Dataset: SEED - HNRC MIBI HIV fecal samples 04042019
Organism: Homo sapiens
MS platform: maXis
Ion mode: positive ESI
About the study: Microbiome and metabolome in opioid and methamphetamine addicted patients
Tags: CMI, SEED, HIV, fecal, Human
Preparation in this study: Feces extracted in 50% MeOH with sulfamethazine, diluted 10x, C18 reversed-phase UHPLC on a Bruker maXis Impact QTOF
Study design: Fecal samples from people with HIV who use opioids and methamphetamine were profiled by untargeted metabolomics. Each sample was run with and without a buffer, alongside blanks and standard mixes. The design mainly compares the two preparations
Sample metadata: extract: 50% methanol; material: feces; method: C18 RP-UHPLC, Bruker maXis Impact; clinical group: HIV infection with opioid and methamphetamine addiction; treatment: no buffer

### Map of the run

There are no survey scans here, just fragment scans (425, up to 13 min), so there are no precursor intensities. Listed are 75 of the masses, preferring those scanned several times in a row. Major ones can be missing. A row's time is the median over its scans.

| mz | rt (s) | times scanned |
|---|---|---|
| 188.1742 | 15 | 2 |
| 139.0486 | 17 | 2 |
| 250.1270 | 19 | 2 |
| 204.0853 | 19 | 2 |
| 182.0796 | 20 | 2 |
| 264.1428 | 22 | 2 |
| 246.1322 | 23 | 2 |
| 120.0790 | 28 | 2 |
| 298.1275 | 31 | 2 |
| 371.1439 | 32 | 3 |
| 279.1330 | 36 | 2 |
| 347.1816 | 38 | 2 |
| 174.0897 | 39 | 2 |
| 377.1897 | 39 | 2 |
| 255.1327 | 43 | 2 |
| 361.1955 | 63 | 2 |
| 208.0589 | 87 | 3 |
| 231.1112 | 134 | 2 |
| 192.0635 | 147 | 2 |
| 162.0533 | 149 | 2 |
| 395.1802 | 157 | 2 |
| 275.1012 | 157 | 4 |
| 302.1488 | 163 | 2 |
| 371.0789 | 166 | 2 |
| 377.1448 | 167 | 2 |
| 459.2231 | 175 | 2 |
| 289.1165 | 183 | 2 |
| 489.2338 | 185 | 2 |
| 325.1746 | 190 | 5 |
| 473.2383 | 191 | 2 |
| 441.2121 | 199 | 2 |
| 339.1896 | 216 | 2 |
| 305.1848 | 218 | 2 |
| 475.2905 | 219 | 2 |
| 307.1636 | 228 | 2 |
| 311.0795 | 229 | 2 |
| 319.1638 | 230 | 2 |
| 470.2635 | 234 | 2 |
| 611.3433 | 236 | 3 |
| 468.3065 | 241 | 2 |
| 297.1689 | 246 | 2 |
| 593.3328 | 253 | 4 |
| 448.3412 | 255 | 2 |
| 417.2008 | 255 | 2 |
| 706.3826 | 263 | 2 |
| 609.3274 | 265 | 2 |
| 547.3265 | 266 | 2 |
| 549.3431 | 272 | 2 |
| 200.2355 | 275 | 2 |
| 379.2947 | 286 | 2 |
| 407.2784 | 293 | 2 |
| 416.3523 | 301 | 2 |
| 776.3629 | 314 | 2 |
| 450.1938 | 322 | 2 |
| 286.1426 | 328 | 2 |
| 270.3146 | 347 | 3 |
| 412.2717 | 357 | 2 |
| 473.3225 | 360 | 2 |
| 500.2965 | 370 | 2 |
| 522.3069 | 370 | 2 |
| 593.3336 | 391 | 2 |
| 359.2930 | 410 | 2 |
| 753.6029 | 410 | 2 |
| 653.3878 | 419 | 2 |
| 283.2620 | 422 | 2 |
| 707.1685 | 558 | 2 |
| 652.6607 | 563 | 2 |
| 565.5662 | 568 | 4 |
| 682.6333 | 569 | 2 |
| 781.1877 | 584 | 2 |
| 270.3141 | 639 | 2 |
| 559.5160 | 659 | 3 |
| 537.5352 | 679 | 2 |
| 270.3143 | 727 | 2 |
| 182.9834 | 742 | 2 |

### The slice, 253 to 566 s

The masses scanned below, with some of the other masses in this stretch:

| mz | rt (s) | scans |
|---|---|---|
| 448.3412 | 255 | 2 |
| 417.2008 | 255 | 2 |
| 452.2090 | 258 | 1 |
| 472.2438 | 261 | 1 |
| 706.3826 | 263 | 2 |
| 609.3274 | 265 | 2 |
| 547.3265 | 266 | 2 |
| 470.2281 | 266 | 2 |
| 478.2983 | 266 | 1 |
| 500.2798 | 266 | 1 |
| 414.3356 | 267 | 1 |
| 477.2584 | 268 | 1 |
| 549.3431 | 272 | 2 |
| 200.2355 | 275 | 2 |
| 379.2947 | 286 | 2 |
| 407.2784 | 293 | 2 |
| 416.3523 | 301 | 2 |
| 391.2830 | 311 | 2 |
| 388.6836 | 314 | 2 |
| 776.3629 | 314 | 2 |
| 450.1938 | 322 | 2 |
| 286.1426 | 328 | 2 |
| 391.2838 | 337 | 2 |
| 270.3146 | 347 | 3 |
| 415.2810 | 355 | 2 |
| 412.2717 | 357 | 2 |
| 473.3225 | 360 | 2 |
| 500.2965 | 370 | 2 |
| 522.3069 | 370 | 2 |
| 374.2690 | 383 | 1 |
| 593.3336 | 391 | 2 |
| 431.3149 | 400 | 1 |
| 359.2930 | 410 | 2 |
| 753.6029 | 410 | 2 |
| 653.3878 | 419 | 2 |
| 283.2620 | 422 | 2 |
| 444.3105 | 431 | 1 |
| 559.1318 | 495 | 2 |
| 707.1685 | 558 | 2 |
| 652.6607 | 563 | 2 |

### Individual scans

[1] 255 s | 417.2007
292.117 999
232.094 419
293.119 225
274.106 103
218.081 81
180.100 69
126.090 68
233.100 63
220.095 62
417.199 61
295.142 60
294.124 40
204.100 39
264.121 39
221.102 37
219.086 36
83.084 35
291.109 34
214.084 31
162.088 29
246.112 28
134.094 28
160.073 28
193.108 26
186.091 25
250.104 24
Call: Formula candidates: C22H29N2O6+ 0.45. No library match.

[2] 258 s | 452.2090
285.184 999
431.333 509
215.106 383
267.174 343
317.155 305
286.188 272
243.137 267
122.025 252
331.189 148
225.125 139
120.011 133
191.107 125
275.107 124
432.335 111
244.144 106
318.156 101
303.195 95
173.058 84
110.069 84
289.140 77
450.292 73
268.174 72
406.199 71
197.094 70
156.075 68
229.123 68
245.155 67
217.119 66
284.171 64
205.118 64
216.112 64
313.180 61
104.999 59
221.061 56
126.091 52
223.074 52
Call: Ion C23H34NO6S+, likely [M+H]+ of C23H33NO6S; structure open. (p = 0.89).
Peaks:
- 104.999: C3H5O2S+
- 120.011: C3H6NO2S+
- 122.025: C3H8NO2S+
- 126.091: C7H12NO+
- 173.058: C11H9O2+
- 191.107: C9H19O2S+
- 197.094: C14H13O+
- 215.106: C14H15O2+
- 217.119: C14H17O2+
- 221.061: C12H13O2S+
- 223.074: C15H11O2+
- 225.125: C16H17O+
- 229.123: C12H21O2S+
- 245.155: C13H25O2S+
- 267.174: C16H27OS+ (C7H7NO5 lost)
- 268.174: C11H26NO6+ (C12H8S lost)
- 275.107: C16H19O2S+ (C7H15NO4 lost)
- 289.140: C17H21O4+ (C6H13NO2S lost)
- 313.180: C17H29O3S+ (C6H5NO3 lost)
- 317.155: C19H25O2S+ (C4H9NO4 lost)
- 406.199: C22H32NO4S+ (CH2O2 lost)

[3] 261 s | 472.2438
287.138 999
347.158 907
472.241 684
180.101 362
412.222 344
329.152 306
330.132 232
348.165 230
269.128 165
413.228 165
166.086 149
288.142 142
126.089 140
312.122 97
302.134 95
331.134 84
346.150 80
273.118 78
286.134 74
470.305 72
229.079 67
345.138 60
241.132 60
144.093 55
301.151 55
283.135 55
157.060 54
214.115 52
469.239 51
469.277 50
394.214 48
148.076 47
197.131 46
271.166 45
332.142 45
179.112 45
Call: Ion C25H34N3O6+, likely [M+H]+ of C25H33N3O6; structure open. (p = 0.89).
Peaks:
- 126.089: C7H12NO+
- 157.060: C6H9N2O3+
- 180.101: C10H14NO2+
- 197.131: C15H17+
- 214.115: C9H16N3O3+
- 229.079: C9H13N2O5+
- 241.132: C15H17N2O+
- 269.128: C16H17N2O2+
- 271.166: C18H23O2+
- 287.138: C16H19N2O3+ (C9H15NO3 lost)
- 301.151: C17H21N2O3+ (C8H13NO3 lost)
- 312.122: C18H18NO4+ (C7H16N2O2 lost)
- 329.152: C23H21O2+
- 330.132: C18H20NO5+ (C7H14N2O lost)
- 345.138: C18H21N2O5+ (C7H13NO lost)
- 412.222: C23H30N3O4+ (C2H4O2 lost)
- 472.241: precursor

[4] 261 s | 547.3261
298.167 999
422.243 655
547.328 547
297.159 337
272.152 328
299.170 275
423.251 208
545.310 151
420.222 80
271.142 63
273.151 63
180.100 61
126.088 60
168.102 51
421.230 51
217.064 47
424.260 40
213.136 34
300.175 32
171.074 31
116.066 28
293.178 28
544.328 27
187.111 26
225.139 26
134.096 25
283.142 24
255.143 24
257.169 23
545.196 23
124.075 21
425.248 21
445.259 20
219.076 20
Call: Ion C32H43N4O4+, likely [M+H]+ of C32H42N4O4; structure open. A better scan would help confirm this. (p = 0.72).
Peaks:
- 168.102: C9H14NO2+
- 180.100: C10H14NO2+
- 217.064: C16H9O+
- 271.142: C16H19N2O2+
- 273.151: C11H21N4O4+
- 420.222: C25H30N3O3+ (C7H13NO lost)
- 421.230: C27H33O4+ (C5H10N4 lost)
- 423.251: C27H35O4+ (C5H8N4 lost)
- 424.260: C30H34NO+ (C2H9N3O3 lost)
- 547.328: precursor

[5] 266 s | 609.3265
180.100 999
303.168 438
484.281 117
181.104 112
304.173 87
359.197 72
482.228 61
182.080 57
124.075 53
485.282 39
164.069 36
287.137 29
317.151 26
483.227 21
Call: Ion C33H45N4O7+, likely [M+H]+ of C33H44N4O7; structure open. (p = 0.86). Likely class: Tetrapyrroles and derivatives.
Peaks:
- 124.075: C7H10NO+
- 180.100: C10H14NO2+
- 182.080: C9H12NO3+
- 303.168: C17H23N2O3+
- 359.197: C25H27O2+
- 484.281: C32H38NO3+ (CH7N3O4 lost)

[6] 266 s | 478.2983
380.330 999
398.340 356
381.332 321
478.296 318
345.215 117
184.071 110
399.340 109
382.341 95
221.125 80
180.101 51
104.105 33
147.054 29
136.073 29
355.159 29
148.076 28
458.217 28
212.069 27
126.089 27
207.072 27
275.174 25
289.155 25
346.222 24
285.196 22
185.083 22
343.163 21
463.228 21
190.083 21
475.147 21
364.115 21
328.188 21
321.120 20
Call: Best ion formula, uncertain: C27H44NO4S+. (p = 0.63). Likely class: Steroids and steroid derivatives.
Peaks:
- 180.101: C10H14NO2+
- 380.330: C27H42N+ (H2O4S lost)
- 382.341: C27H44N+ (O4S lost)
- 398.340: C27H44NO+ (SO3 lost)
- 478.296: precursor

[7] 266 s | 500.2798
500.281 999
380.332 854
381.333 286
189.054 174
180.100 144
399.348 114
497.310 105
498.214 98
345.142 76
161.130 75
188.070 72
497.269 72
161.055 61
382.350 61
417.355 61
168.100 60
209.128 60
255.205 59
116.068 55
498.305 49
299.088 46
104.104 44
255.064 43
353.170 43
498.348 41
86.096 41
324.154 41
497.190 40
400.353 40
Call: Best ion formula, uncertain: C27H43NNaO4S+. A better scan would help confirm this.

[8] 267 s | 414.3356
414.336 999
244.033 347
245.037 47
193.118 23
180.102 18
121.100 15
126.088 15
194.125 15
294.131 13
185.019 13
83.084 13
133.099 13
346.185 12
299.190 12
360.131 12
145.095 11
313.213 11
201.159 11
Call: Best ion formula, uncertain: C27H44NO2+. A better scan would help confirm this.

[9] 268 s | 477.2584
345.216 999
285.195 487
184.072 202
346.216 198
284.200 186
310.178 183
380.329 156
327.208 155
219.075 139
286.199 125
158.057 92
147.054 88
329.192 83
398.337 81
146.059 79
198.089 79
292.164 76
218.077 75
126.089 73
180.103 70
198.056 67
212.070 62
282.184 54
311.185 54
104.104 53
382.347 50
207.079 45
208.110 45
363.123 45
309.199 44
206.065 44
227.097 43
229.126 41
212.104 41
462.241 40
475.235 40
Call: Ion C25H37N2O7+, likely [M+H]+ of C25H36N2O7; structure open. A better scan would help confirm this. (p = 0.80).
Peaks:
- 146.059: C9H8NO+
- 147.054: C8H7N2O+
- 198.089: C13H12NO+
- 206.065: C7H12NO6+
- 207.079: C15H11O+
- 208.110: C15H14N+
- 212.070: C13H10NO2+
- 212.104: C14H14NO+
- 219.075: C11H11N2O3+
- 282.184: C19H24NO+ (C6H13NO6 lost)
- 284.200: C19H26NO+ (C6H11NO6 lost)
- 285.195: C18H25N2O+ (C7H12O6 lost)
- 309.199: C13H29N2O6+ (C12H8O lost)
- 310.178: C20H24NO2+ (C5H13NO5 lost)
- 327.208: C13H31N2O7+ (C12H6 lost)
- 329.192: C17H29O6+ (C8H8N2O lost)
- 345.216: C20H29N2O3+ (C5H8O4 lost)
- 346.216: C17H32NO6+ (C8H5NO lost)

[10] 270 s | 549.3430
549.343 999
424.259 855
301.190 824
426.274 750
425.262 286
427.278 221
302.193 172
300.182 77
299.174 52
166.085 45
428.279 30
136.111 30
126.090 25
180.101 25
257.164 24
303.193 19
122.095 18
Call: Ion C32H45N4O4+, likely [M+H]+ of C32H44N4O4; structure open. (p = 0.96).
Peaks:
- 166.085: C9H12NO2+
- 549.343: precursor

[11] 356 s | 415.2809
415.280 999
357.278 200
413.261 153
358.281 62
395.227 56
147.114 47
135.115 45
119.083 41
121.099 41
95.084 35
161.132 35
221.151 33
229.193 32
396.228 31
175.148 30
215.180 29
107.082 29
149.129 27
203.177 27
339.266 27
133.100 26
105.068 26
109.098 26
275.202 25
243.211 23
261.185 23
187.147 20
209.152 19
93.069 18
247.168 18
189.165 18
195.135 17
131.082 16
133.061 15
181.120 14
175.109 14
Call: Ion formula C24H40NaO4+; adduct and structure open. (p = 1.00).
Peaks:
- 93.069: C7H9+
- 95.084: C7H11+
- 133.061: C7H10NaO+
- 133.100: C10H13+
- 135.115: C10H15+
- 161.132: C12H17+
- 175.148: C13H19+
- 187.147: C14H19+
- 203.177: C15H23+
- 209.152: C13H21O2+
- 247.168: C16H23O2+ (C8H17NaO2 lost)
- 339.266: C24H35O+
- 357.278: C24H37O2+
- 415.280: precursor

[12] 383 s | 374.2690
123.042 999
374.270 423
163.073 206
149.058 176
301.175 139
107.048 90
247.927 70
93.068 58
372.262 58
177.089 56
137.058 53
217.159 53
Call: Ion formula C23H36NO3+; adduct and structure open. (p = 1.00).
Peaks:
- 93.068: C7H9+
- 107.048: C7H7O+
- 123.042: C7H7O2+
- 137.058: C8H9O2+
- 149.058: C9H9O2+
- 163.073: C10H11O2+
- 177.089: C11H13O2+ (C12H23NO lost)
- 301.175: C19H25O3+ (C4H11N lost)

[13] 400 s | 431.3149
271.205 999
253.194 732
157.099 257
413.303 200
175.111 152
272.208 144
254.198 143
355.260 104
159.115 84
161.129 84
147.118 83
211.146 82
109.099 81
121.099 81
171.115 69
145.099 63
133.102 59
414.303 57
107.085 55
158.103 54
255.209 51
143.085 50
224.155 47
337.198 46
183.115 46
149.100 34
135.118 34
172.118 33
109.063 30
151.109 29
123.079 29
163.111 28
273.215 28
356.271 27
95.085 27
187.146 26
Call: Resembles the [M+H]+ spectrum of diosgenin (CC1CCC2(OC1)OC1CC3C4CC=C5CC(O)CCC5(C)C4CCC3(C)C1C2C, m/z 415.3207); the precursor differs by +O. Likely C27H42O4, observed as [M+H]+. Reads as an extra oxygen (hydroxylated or oxidized form). The formula is firmer than the structure.
Peaks:
- 95.085: C7H11+
- 107.085: C8H11+
- 109.063: C7H9O+
- 109.099: C8H13+
- 121.099: C9H13+
- 123.079: C8H11O+
- 143.085: C11H11+
- 145.099: C11H13+
- 151.109: C10H15O+
- 157.099: C12H13+
- 159.115: C12H15+
- 163.111: C11H15O+
- 171.115: C13H15+
- 175.111: C12H15O+
- 183.115: C14H15+
- 211.146: C16H19+
- 253.194: C19H25+ (C8H18O4 lost)
- 271.205: C19H27O+ (C8H16O3 lost)

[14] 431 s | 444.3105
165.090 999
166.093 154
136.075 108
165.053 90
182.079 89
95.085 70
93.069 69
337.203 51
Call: C27H41NO4, [M+H]+: FA 18:2 amide of tyrosine or an isomer (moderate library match). The chain is known only by its carbons and double bonds.
Peaks:
- 93.069: C7H9+
- 95.085: C7H11+
- 136.075: C8H10NO+
- 165.053: C9H9O3+
- 165.090: C10H13O2+
- 182.079: C9H12NO3+

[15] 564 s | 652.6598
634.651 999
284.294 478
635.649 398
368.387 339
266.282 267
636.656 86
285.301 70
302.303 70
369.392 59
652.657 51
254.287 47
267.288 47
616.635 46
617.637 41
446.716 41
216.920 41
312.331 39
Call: C42H85NO3, seen as [M+H]+: Cer 42:0;O2. Sum composition; the individual chains are not resolved.
Peaks:
- 266.282: C18H36N+
- 284.294: C18H38NO+
- 302.303: C18H40NO2+
- 368.387: C24H50NO+
- 616.635: C42H82NO+ (2 H2O lost)
- 652.657: precursor

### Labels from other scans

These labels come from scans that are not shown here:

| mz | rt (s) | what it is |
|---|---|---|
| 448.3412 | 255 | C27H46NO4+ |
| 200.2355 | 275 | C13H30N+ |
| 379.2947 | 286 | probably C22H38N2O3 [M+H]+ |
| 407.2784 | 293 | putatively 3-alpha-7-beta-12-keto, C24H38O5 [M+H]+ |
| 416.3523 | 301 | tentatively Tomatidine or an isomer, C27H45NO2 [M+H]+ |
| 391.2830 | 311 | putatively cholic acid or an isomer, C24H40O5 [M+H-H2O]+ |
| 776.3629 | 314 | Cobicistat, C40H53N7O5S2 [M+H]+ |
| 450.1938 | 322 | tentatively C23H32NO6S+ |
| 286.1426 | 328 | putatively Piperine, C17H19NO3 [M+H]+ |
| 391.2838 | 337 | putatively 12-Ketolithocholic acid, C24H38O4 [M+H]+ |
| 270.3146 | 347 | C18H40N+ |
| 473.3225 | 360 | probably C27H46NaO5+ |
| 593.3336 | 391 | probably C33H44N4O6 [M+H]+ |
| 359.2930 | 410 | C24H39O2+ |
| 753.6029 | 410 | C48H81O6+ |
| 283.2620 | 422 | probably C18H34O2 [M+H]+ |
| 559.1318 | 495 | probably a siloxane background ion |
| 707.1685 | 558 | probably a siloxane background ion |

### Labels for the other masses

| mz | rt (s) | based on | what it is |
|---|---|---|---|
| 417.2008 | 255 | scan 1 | not assigned |
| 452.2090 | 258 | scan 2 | probably C23H33NO6S [M+H]+ |
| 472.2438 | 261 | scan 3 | probably C25H33N3O6 [M+H]+ |
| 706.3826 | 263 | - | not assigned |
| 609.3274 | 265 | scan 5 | probably C33H44N4O7 [M+H]+ |
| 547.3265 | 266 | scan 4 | probably C32H42N4O4 [M+H]+ |
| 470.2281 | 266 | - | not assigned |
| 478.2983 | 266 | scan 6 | tentatively C27H44NO4S+ |
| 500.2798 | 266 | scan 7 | tentatively C27H43NNaO4S+ |
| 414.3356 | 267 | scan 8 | tentatively C27H44NO2+ |
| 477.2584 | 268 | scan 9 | probably C25H36N2O7 [M+H]+ |
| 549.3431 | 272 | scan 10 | probably C32H44N4O4 [M+H]+ |
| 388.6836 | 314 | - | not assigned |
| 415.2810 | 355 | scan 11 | C24H40NaO4+ |
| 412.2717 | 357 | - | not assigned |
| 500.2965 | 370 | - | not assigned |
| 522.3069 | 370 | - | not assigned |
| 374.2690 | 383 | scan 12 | C23H36NO3+ |
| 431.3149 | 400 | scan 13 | probably C27H42O4 [M+H]+ |
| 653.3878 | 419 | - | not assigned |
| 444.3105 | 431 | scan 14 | tentatively FA 18:2 amide of tyrosine or an isomer, C27H41NO4 [M+H]+ |
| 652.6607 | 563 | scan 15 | putatively Cer 42:0;O2, C42H85NO3 [M+H]+ |